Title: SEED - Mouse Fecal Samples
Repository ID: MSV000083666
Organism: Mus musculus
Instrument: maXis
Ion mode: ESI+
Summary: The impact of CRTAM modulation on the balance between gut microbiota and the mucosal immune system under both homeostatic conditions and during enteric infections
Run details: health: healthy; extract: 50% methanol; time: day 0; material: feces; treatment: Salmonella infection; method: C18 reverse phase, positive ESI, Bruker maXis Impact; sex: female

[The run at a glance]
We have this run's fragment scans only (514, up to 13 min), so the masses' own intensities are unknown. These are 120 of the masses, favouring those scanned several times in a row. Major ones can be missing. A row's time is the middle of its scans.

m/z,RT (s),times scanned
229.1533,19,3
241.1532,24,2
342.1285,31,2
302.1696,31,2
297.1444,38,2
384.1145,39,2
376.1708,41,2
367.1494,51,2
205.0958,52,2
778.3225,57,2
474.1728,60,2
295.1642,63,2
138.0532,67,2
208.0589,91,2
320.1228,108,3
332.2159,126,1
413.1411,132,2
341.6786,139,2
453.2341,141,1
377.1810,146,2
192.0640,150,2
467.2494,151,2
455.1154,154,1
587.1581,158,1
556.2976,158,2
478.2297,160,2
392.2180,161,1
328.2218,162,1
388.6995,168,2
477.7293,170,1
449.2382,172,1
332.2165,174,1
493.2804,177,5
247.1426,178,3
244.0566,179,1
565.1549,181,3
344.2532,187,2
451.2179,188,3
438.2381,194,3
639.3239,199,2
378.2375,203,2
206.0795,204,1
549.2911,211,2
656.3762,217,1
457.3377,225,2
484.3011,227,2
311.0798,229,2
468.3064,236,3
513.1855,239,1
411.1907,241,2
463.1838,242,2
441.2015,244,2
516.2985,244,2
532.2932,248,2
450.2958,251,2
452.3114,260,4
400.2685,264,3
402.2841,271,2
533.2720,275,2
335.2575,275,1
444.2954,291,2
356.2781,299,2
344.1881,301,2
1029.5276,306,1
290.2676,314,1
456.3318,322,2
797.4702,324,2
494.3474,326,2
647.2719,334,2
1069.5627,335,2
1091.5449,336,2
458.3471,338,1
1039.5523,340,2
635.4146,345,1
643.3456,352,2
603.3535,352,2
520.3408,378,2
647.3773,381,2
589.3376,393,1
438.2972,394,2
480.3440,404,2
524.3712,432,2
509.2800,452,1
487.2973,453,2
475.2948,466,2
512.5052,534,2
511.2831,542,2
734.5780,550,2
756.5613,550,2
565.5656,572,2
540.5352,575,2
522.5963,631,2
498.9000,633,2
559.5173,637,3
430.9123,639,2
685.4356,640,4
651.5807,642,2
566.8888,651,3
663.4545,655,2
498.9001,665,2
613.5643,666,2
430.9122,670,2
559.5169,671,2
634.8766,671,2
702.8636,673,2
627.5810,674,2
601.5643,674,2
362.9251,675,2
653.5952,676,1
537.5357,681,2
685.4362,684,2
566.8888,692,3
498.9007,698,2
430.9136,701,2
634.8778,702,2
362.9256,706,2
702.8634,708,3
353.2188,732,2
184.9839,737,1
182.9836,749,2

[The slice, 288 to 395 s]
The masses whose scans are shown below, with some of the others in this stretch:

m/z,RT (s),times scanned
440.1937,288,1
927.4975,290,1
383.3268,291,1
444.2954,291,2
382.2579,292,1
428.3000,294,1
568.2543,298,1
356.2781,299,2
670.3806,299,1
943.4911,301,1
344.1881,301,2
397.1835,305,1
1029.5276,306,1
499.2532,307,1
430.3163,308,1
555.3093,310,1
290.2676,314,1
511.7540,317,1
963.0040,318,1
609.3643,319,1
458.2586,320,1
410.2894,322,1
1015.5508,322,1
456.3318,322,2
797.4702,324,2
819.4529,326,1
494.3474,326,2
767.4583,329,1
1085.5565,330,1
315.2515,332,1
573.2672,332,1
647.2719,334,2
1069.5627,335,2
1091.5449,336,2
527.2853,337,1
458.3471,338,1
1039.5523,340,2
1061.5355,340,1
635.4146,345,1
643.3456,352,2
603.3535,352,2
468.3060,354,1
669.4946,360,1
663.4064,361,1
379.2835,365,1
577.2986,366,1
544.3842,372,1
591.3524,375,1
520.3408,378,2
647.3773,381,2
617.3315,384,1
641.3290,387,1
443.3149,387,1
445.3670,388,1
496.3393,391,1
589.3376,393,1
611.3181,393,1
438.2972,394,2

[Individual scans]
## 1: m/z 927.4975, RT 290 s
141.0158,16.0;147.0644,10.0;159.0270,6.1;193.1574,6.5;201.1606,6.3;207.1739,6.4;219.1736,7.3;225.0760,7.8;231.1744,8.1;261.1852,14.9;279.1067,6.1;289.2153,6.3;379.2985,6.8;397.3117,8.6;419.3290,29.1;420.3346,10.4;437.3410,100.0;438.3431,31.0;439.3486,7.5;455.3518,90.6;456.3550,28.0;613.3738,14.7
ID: Likely formula C47H74O18 ([M+H]+, ion C47H75O18+). Estimated probability 0.94. Likely class: Prenol lipids.
Fragment ions:
- m/z 455.3518 C30H47O3+
- m/z 289.2153 C19H29O2+
- m/z 279.1067 C11H19O8+
- m/z 261.1852 C17H25O2+
- m/z 231.1744 C16H23O+
- m/z 225.0760 C11H13O5+
- m/z 219.1736 C15H23O+
- m/z 207.1739 C14H23O+
- m/z 201.1606 C15H21+
- m/z 193.1574 C13H21O+
- m/z 159.0270 C6H7O5+
- m/z 147.0644 C6H11O4+
- m/z 141.0158 C6H5O4+

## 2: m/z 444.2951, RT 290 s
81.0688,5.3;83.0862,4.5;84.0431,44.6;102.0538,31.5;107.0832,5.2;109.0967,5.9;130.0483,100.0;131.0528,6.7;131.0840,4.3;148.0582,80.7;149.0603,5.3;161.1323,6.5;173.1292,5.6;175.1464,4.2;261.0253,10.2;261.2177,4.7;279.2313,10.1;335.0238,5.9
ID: Tentatively 2-(17-carboxyheptadecanoylamino)pentanedioic acid, O=C(O)CCCCCCCCCCCCCCCCC(=O)NC(CCC(=O)O)C(=O)O or a related isomer (C23H41NO7, [M+H]+). Estimated probability 0.52.
Fragment ions:
- m/z 279.2313 C18H31O2+
- m/z 261.2177 C18H29O+
- m/z 175.1464 C13H19+
- m/z 173.1292 C13H17+
- m/z 161.1323 C12H17+
- m/z 148.0582 C5H10NO4+
- m/z 131.0840 C10H11+
- m/z 130.0483 C5H8NO3+
- m/z 107.0832 C8H11+
- m/z 102.0538 C4H8NO2+
- m/z 84.0431 C4H6NO+
- m/z 83.0862 C6H11+
- m/z 81.0688 C6H9+
Possible structures for C23H41NO7 [M+H]+ (probability):
- 0.17 2-(17-carboxyheptadecanoylamino)pentanedioic acid, O=C(O)CCCCCCCCCCCCCCCCC(=O)NC(CCC(=O)O)C(=O)O
- 0.05 O=C(O)CCC(NC(=O)CCCCCCCC1OC1CCCCCCCCO)C(=O)O (in silico)
- 0.04 CCCCCCC(O)CC1OC1CCCCCCCC(=O)NC(CCC(=O)O)C(=O)O (in silico)
- 0.74 something else

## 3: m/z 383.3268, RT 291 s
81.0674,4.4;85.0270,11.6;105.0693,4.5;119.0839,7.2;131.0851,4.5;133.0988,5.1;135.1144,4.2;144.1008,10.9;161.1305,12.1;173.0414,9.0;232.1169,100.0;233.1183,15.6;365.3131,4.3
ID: Best ion formula, uncertain: C22H43N2O3+. A better scan would help confirm this. Some main peaks are unassigned, so the spectrum may be mixed.

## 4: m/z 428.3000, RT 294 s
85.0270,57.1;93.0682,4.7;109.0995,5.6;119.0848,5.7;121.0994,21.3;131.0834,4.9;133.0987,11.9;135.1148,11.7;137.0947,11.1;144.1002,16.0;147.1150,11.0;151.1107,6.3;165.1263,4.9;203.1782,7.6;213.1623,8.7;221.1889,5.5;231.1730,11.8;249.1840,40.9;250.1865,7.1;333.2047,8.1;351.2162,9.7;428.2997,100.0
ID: CAR 16:2;O2, C23H41NO6, [M+H]+; acylcarnitine by its class-specific fragments.
Fragment ions:
- m/z 428.2997 C23H42NO6+ (precursor)
- m/z 351.2162 C20H31O5+
- m/z 333.2047 C20H29O4+
- m/z 249.1840 C16H25O2+
- m/z 231.1730 C16H23O+
- m/z 221.1889 C15H25O+
- m/z 213.1623 C16H21+
- m/z 203.1782 C15H23+
- m/z 165.1263 C11H17O+
- m/z 151.1107 C10H15O+
- m/z 147.1150 C11H15+
- m/z 144.1002 C7H14NO2+
- m/z 137.0947 C9H13O+
- m/z 135.1148 C10H15+
- m/z 133.0987 C10H13+
- m/z 131.0834 C10H11+
- m/z 121.0994 C9H13+
- m/z 119.0848 C9H11+
- m/z 109.0995 C8H13+
- m/z 93.0682 C7H9+
- m/z 85.0270 C4H5O2+

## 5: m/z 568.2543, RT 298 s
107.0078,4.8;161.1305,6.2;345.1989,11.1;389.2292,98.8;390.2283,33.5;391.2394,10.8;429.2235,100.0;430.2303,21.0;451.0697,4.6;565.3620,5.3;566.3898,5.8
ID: Likely formula C26H43NO9S ([M+Na]+, ion C26H43NNaO9S+). This ion alone may not settle the call. Estimated probability 0.72.
Fragment ions:
- m/z 345.1989 C19H30NaO4+
- m/z 161.1305 C12H17+
- m/z 107.0078 C4H4NaO2+

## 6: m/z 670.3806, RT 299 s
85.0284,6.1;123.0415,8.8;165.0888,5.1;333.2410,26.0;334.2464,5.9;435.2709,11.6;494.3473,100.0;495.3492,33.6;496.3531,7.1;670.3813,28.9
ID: Likely formula C34H55NO12 ([M+H]+, ion C34H56NO12+). Estimated probability 0.89.
Fragment ions:
- m/z 670.3813 C34H56NO12+ (precursor)
- m/z 494.3473 C28H48NO6+
- m/z 435.2709 C25H39O6+
- m/z 333.2410 C21H33O3+
- m/z 165.0888 C10H13O2+
- m/z 123.0415 C7H7O2+
- m/z 85.0284 C4H5O2+
Possible structures for C34H55NO12 [M+H]+ (probability):
- 0.22 C[N+](C)(C)CC(CC(=O)[O-])OC(=O)CCCCCCCCCCCCCCc1cc(O)cc(OC2OC(C(=O)O)C(O)C(O)C2O)c1 (in silico)
- 0.78 something else

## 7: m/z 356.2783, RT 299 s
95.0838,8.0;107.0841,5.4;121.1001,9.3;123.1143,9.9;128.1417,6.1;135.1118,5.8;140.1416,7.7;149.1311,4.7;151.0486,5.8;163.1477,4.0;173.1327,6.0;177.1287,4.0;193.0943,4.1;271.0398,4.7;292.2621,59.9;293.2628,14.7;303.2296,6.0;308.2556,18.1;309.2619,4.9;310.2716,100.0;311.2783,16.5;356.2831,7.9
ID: Likely formula C20H37NO4 ([M+H]+, ion C20H38NO4+). Estimated probability 0.90.
Fragment ions:
- m/z 310.2716 C19H36NO2+
- m/z 308.2556 C19H34NO2+
- m/z 303.2296 C20H31O2+
- m/z 292.2621 C19H34NO+
- m/z 173.1327 C13H17+
- m/z 163.1477 C12H19+
- m/z 149.1311 C11H17+
- m/z 140.1416 C9H18N+
- m/z 128.1417 C8H18N+
- m/z 123.1143 C9H15+
- m/z 121.1001 C9H13+
- m/z 107.0841 C8H11+
- m/z 95.0838 C7H11+
Possible structures for C20H37NO4 [M+H]+ (probability):
- 0.15 NC(CCCCCCCCC=CCCCCCCCC(=O)O)C(=O)O (in silico)
- 0.11 18-(carboxymethylamino)octadec-9-enoic acid, O=C(O)CCCCCCCC=CCCCCCCCCNCC(=O)O
- 0.74 something else

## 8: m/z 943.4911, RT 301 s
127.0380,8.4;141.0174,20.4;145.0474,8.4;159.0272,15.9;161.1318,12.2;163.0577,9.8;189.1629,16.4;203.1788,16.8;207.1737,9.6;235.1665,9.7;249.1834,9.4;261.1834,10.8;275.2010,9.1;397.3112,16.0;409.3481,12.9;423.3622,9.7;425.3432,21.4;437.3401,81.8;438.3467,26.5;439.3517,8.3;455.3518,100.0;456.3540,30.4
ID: No confident formula. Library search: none.

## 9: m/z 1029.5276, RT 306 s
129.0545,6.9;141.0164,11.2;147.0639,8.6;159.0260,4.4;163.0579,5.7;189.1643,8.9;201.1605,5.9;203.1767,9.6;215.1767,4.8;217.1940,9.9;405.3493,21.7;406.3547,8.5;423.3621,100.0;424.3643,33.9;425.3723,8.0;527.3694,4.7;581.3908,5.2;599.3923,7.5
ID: Pisumsaponin I, CC1OC(OC2C(OC3C(OC4CCC5(C)C(CCC6(C)C5CC=C5C7CC(C)(C)CC(OC(=O)CC(=O)O)C7(C)CCC56C)C4(C)CO)OC(C(=O)O)C(O)C3O)OC(CO)C(O)C2O)C(O)C(O)C1O or a close isomer (C51H80O21, [M+H]+). Estimated probability 0.90. Likely class: Prenol lipids.
Fragment ions:
- m/z 581.3908 C29H57O11+
- m/z 425.3723 C30H49O+
- m/z 423.3621 C30H47O+
- m/z 217.1940 C16H25+
- m/z 215.1767 C16H23+
- m/z 203.1767 C15H23+
- m/z 201.1605 C15H21+
- m/z 163.0579 C6H11O5+
- m/z 159.0260 C6H7O5+
- m/z 147.0639 C6H11O4+
- m/z 141.0164 C6H5O4+
- m/z 129.0545 C6H9O3+

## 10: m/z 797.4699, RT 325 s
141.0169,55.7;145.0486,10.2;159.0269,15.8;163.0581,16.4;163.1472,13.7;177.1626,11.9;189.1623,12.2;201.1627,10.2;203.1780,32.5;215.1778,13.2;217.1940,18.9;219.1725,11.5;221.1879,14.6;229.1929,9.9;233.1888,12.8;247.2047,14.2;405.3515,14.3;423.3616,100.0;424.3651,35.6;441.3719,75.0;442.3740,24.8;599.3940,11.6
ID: Tentatively Soyasaponin III, CC1(C)CC(O)C2(C)CCC3(C)C(=CCC4C5(C)CCC(OC6OC(C(=O)O)C(O)C(O)C6OC6OC(CO)C(O)C(O)C6O)C(C)(CO)C5CCC43C)C2C1 or a related isomer (C42H68O14, [M+H]+). Estimated probability 0.69. Likely class: Prenol lipids.
Fragment ions:
- m/z 441.3719 C30H49O2+
- m/z 423.3616 C30H47O+
- m/z 247.2047 C17H27O+
- m/z 233.1888 C16H25O+
- m/z 229.1929 C17H25+
- m/z 221.1879 C15H25O+
- m/z 219.1725 C15H23O+
- m/z 217.1940 C16H25+
- m/z 215.1778 C16H23+
- m/z 203.1780 C15H23+
- m/z 201.1627 C15H21+
- m/z 189.1623 C14H21+
- m/z 177.1626 C13H21+
- m/z 163.1472 C12H19+
- m/z 163.0581 C6H11O5+
- m/z 159.0269 C6H7O5+
- m/z 145.0486 C6H9O4+
- m/z 141.0169 C6H5O4+

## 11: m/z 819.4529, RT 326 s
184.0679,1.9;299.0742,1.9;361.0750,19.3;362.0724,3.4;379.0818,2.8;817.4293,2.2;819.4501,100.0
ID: Comes out with scan 10, and the two masses fit one molecule, C42H68O14, as [M+H]+ there and [M+Na]+ here. That would make the ion C42H68NaO14+.
Fragment ions:
- m/z 819.4501 C42H68NaO14+ (precursor)
- m/z 361.0750 C14H17O11+
Possible structures for C42H68O14 [M+Na]+ (probability):
- 0.35 Soyasaponin III, CC1(C)CC(O)C2(C)CCC3(C)C(=CCC4C5(C)CCC(OC6OC(C(=O)O)C(O)C(O)C6OC6OC(CO)C(O)C(O)C6O)C(C)(CO)C5CCC43C)C2C1
- 0.11 CC1(C)CC2C3=CCC4C5(C)CCC(OC6OC(C(=O)O)C(O)C(O)C6OC6OC(CO)C(O)C(O)C6O)C(C)(CO)C5CCC4(C)C3(C)CCC2(C)CC1O
- 0.54 something else

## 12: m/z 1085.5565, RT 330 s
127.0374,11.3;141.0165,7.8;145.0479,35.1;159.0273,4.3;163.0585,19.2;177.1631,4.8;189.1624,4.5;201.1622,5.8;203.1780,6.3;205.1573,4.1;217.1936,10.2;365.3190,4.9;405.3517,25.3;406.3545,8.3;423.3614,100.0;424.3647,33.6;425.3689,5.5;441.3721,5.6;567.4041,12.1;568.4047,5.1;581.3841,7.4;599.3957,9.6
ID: [M+H]+ of C54H84O22; probably CC1=C(O)C(=O)CC(OC2CC(C)(C)CC3C4=CCC5C6(C)CCC(OC7OC(C(=O)O)C(O)C(O)C7OC7OC(CO)C(O)C(O)C7OC7OC(CO)C(O)C(O)C7O)C(C)(CO)C6CCC5(C)C4(C)CCC23C)O1 or a near isomer. Estimated probability 0.70.
Fragment ions:
- m/z 599.3957 C29H59O12+
- m/z 441.3721 C30H49O2+
- m/z 423.3614 C30H47O+
- m/z 365.3190 C27H41+
- m/z 217.1936 C16H25+
- m/z 205.1573 C14H21O+
- m/z 203.1780 C15H23+
- m/z 201.1622 C15H21+
- m/z 189.1624 C14H21+
- m/z 177.1631 C13H21+
- m/z 163.0585 C6H11O5+
- m/z 159.0273 C6H7O5+
- m/z 145.0479 C6H9O4+
- m/z 141.0165 C6H5O4+
- m/z 127.0374 C6H7O3+

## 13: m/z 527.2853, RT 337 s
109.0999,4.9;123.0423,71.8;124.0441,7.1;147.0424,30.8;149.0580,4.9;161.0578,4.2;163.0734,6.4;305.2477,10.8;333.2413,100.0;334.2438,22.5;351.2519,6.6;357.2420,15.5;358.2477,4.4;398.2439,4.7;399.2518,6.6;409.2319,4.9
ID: Likely formula C27H42O10 ([M+H]+, ion C27H43O10+). Estimated probability 0.85.
Fragment ions:
- m/z 409.2319 C26H33O4+
- m/z 357.2420 C23H33O3+
- m/z 351.2519 C21H35O4+
- m/z 333.2413 C21H33O3+
- m/z 305.2477 C20H33O2+
- m/z 163.0734 C10H11O2+
- m/z 161.0578 C10H9O2+
- m/z 149.0580 C9H9O2+
- m/z 147.0424 C9H7O2+
- m/z 123.0423 C7H7O2+
- m/z 109.0999 C8H13+
Possible structures for C27H42O10 [M+H]+ (probability):
- 0.15 O=C(O)CCCCCCCCCCCCCCc1cc(O)cc(OC2OC(C(=O)O)C(O)C(O)C2O)c1 (in silico)
- 0.85 something else

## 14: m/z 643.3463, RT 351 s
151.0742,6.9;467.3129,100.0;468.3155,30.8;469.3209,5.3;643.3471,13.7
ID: Likely formula C34H52O10 ([M+Na]+, ion C34H52NaO10+). Estimated probability 0.85.
Fragment ions:
- m/z 643.3471 C34H52NaO10+ (precursor)
- m/z 151.0742 C9H11O2+

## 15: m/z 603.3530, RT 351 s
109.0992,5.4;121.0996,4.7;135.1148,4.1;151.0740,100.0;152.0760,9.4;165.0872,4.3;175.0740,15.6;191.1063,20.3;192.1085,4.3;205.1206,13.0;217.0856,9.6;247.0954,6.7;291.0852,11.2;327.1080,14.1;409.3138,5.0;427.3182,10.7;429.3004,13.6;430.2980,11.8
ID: Best ion formula, uncertain: C34H51O9+. Estimated probability 0.87.
Fragment ions:
- m/z 429.3004 C27H41O4+
- m/z 427.3182 C28H43O3+
- m/z 327.1080 C15H19O8+
- m/z 291.0852 C15H15O6+
- m/z 247.0954 C14H15O4+
- m/z 217.0856 C13H13O3+
- m/z 205.1206 C13H17O2+
- m/z 191.1063 C12H15O2+
- m/z 175.0740 C11H11O2+
- m/z 151.0740 C9H11O2+
- m/z 135.1148 C10H15+
- m/z 121.0996 C9H13+
- m/z 109.0992 C8H13+

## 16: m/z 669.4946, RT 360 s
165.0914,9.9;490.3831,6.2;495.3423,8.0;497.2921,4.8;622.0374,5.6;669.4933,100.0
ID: Best ion formula, uncertain: C36H70NaO9+. This ion alone may not settle the call.

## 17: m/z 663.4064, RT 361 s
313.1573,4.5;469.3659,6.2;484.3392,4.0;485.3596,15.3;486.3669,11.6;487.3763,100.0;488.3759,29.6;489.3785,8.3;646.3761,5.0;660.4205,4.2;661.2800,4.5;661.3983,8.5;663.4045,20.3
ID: Likely formula C35H60O10 ([M+Na]+, ion C35H60NaO10+). Estimated probability 0.80.

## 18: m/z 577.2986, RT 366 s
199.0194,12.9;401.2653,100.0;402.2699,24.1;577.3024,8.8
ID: Likely formula C29H46O10 ([M+Na]+, ion C29H46NaO10+). Estimated probability 0.99. Likely class: Steroids and steroid derivatives.
Fragment ions:
- m/z 199.0194 C6H8NaO6+
Possible structures for C29H46O10 [M+Na]+ (probability):
- 0.07 CC(CC(=O)OC1OC(C(=O)O)C(O)C(O)C1O)C1CCC2C3C(O)CC4CC(O)CCC4(C)C3CCC12C
- 0.04 CC(CC(=O)O)C1CCC2C3C(O)CC4CC(OC5OC(C(=O)O)C(O)C(O)C5O)CCC4(C)C3CCC12C
- 0.89 something else

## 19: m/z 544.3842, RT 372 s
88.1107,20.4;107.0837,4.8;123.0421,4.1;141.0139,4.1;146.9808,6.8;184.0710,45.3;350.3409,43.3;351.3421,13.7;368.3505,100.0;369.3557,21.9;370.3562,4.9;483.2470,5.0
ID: Neutral losses: C6H8O6 to 368.3505. By mass alone: 88.1107 C5H14N+. No confident formula. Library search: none.

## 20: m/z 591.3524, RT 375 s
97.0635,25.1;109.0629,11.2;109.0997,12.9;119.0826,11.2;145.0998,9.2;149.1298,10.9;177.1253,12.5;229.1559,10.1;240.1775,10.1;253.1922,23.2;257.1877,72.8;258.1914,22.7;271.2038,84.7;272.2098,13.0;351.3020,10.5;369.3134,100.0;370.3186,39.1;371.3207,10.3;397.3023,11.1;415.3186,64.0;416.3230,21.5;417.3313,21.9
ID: Neutral losses: C6H8O6 to 415.3186. No confident formula. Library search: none.

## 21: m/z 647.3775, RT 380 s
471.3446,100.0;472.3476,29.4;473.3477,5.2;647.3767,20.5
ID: Likely formula C34H56O10 ([M+Na]+, ion C34H56NaO10+). Estimated probability 0.87.

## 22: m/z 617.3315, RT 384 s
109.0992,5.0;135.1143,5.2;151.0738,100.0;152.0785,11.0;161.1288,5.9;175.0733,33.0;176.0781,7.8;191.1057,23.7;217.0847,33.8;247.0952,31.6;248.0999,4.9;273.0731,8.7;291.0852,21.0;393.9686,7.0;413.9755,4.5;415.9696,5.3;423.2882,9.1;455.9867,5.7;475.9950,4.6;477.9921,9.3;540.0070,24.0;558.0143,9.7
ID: Best ion formula, uncertain: C34H49O10+. Estimated probability 0.75.
Fragment ions:
- m/z 291.0852 C15H15O6+
- m/z 273.0731 C15H13O5+
- m/z 247.0952 C14H15O4+
- m/z 217.0847 C13H13O3+
- m/z 191.1057 C12H15O2+
- m/z 175.0733 C11H11O2+
- m/z 151.0738 C9H11O2+
- m/z 135.1143 C10H15+
- m/z 109.0992 C8H13+

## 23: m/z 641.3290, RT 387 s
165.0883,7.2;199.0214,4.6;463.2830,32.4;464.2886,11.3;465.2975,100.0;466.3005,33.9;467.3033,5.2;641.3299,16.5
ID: Best ion formula, uncertain: C34H50NaO10+. Estimated probability 0.88.

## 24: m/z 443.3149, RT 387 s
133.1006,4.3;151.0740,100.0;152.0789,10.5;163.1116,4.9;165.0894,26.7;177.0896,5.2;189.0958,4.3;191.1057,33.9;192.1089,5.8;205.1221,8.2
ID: Tentatively CC(=CCCC1(C)CCc2c(C)c(O)cc(C)c2O1)CCC=C(C)CCCC(C)C(=O)O or a related isomer (C28H42O4, [M+H]+). Estimated probability 0.52. Likely class: Prenol lipids.
Fragment ions:
- m/z 205.1221 C13H17O2+
- m/z 191.1057 C12H15O2+
- m/z 177.0896 C11H13O2+
- m/z 165.0894 C10H13O2+
- m/z 163.1116 C11H15O+
- m/z 151.0740 C9H11O2+
- m/z 133.1006 C10H13+
Possible structures for C28H42O4 [M+H]+ (probability):
- 0.08 CC(=CCCC1(C)CCc2c(C)c(O)cc(C)c2O1)CCC=C(C)CCCC(C)C(=O)O
- 0.08 COc1cc(C)c2c(c1)CCC(C)(CCC=C(C)CCC=C(C)CCCC(C)C(=O)O)O2
- 0.07 CC(=CCCC1(C)CCc2cc(O)c(C)c(C)c2O1)CCC=C(C)CCCC(C)C(=O)O (in silico)
- 0.04 COC(=O)C(C)CCCC(C)=CCCC(C)=CCCC1(C)CCc2cc(O)cc(C)c2O1
- 0.73 something else

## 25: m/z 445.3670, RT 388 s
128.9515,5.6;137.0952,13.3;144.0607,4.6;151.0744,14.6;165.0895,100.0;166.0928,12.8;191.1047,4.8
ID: Likely formula C29H48O3 ([M+H]+, ion C29H49O3+). Estimated probability 0.90. Likely class: Prenol lipids.
Fragment ions:
- m/z 191.1047 C12H15O2+
- m/z 165.0895 C10H13O2+
- m/z 151.0744 C9H11O2+
- m/z 137.0952 C9H13O+
Possible structures for C29H48O3 [M+H]+ (probability):
- 0.09 Cc1c(C)c2c(c(C)c1O)CCC(C)(CCCC(C)CCCC(C)CCCC(C)C=O)O2 (in silico)
- 0.04 Cc1c(C)c2c(c(C)c1O)CCC(C)(CCCC(C)CCCC(C)CCCC1(C)CO1)O2 (in silico)
- 0.03 Cc1c(C)c2c(c(C)c1O)CC(=O)C(C)(CCCC(C)CCCC(C)CCCC(C)C)O2
- 0.84 something else

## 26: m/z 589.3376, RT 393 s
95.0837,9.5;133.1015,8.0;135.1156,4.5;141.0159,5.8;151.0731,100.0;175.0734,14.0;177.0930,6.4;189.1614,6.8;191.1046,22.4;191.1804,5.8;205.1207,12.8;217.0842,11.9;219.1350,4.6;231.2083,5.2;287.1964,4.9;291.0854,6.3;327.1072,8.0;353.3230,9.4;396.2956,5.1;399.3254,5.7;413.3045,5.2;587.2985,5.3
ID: Best ion formula, uncertain: C33H49O9+. Estimated probability 0.54.
Fragment ions:
- m/z 413.3045 C27H41O3+
- m/z 399.3254 C27H43O2+
- m/z 327.1072 C15H19O8+
- m/z 291.0854 C15H15O6+
- m/z 287.1964 C19H27O2+
- m/z 231.2083 C17H27+
- m/z 219.1350 C14H19O2+
- m/z 217.0842 C13H13O3+
- m/z 205.1207 C13H17O2+
- m/z 191.1046 C12H15O2+
- m/z 189.1614 C14H21+
- m/z 175.0734 C11H11O2+
- m/z 151.0731 C9H11O2+
- m/z 141.0159 C6H5O4+
- m/z 135.1156 C10H15+
- m/z 133.1015 C10H13+
- m/z 95.0837 C7H11+

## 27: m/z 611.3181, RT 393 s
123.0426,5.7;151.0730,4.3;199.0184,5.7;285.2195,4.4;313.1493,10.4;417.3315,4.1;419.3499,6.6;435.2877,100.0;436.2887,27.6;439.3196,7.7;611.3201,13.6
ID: Neutral losses: C6H8O6 to 435.2877. Formula candidates: C33H48NaO9+, score 0.26. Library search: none.

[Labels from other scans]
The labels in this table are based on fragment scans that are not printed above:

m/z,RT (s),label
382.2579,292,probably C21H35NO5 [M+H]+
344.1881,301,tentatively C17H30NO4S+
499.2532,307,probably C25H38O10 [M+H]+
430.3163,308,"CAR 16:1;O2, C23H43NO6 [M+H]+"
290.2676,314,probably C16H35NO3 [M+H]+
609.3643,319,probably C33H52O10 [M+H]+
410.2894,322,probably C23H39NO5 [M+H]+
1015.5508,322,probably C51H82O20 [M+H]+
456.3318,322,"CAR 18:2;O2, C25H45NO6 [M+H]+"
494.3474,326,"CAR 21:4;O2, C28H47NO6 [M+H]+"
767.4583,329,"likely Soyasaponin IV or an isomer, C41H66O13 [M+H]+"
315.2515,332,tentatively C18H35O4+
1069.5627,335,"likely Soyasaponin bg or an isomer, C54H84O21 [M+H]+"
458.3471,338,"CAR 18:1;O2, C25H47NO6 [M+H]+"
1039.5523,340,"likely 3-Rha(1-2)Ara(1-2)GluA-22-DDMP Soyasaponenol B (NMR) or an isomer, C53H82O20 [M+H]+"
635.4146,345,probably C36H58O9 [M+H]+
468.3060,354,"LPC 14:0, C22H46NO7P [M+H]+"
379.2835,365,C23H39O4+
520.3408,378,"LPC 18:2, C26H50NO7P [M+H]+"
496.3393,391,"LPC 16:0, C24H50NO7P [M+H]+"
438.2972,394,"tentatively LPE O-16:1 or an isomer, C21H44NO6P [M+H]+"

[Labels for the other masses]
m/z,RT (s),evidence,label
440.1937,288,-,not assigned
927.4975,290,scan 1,probably C47H74O18 [M+H]+
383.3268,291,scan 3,tentatively C22H43N2O3+ (the spectrum may be mixed)
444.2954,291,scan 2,"tentatively 2-(17-carboxyheptadecanoylamino)pentanedioic acid or an isomer, C23H41NO7 [M+H]+"
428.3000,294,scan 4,"CAR 16:2;O2, C23H41NO6 [M+H]+"
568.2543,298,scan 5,probably C26H43NO9S [M+Na]+
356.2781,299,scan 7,probably C20H37NO4 [M+H]+
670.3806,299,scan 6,probably C34H55NO12 [M+H]+
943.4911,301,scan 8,not assigned
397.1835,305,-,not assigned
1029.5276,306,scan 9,"Pisumsaponin I or an isomer, C51H80O21 [M+H]+"
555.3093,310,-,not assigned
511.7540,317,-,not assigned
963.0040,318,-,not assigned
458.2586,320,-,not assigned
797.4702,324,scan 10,"tentatively Soyasaponin III or an isomer, C42H68O14 [M+H]+"
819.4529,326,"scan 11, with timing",probably [M+Na]+ of the molecule that gives 797.4702 (tentatively Soyasaponin III or an isomer)
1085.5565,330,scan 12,"likely CC1=C(O)C(=O)CC(OC2CC(C)(C)CC3C4=CCC5C6(C)CCC(OC7OC(C(=O)O)C(O)C(O)C7OC7OC(CO)C(O)C(O)C7OC7OC(CO)C(O)C(O)C7O)C(C)(CO)C6CCC5(C)C4(C)CCC23C)O1 or an isomer, C54H84O22 [M+H]+"
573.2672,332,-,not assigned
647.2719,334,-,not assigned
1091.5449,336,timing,probably [M+Na]+ of the molecule that gives 1069.5627 (likely Soyasaponin bg or an isomer)
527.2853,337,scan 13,probably C27H42O10 [M+H]+
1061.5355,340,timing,probably [M+Na]+ of the molecule that gives 1039.5523 (C53H82O20)
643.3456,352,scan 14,probably C34H52O10 [M+Na]+
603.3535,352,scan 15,tentatively C34H51O9+
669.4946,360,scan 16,tentatively C36H70NaO9+
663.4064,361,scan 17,probably C35H60O10 [M+Na]+
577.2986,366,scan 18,probably C29H46O10 [M+Na]+
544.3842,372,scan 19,not assigned
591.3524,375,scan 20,not assigned
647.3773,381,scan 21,probably C34H56O10 [M+Na]+
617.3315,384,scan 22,tentatively C34H49O10+
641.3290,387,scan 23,tentatively C34H50NaO10+
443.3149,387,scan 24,"tentatively CC(=CCCC1(C)CCc2c(C)c(O)cc(C)c2O1)CCC=C(C)CCCC(C)C(=O)O or an isomer, C28H42O4 [M+H]+"
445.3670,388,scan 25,probably C29H48O3 [M+H]+
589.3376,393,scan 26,tentatively C33H49O9+
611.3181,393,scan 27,not assigned

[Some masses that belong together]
- At 324 s, 2 masses probably come from one molecule, tentatively Soyasaponin III or an isomer (C42H68O14): 797.4702 [M+H]+ and 819.4529 [M+Na]+.
- At 335 s, 2 masses probably come from one molecule, likely Soyasaponin bg or an isomer (C54H84O21): 1069.5627 [M+H]+ and 1091.5449 [M+Na]+.
- At 340 s, 2 masses probably come from one molecule, likely 3-Rha(1-2)Ara(1-2)GluA-22-DDMP Soyasaponenol B (NMR) or an isomer (C53H82O20): 1039.5523 [M+H]+ and 1061.5355 [M+Na]+.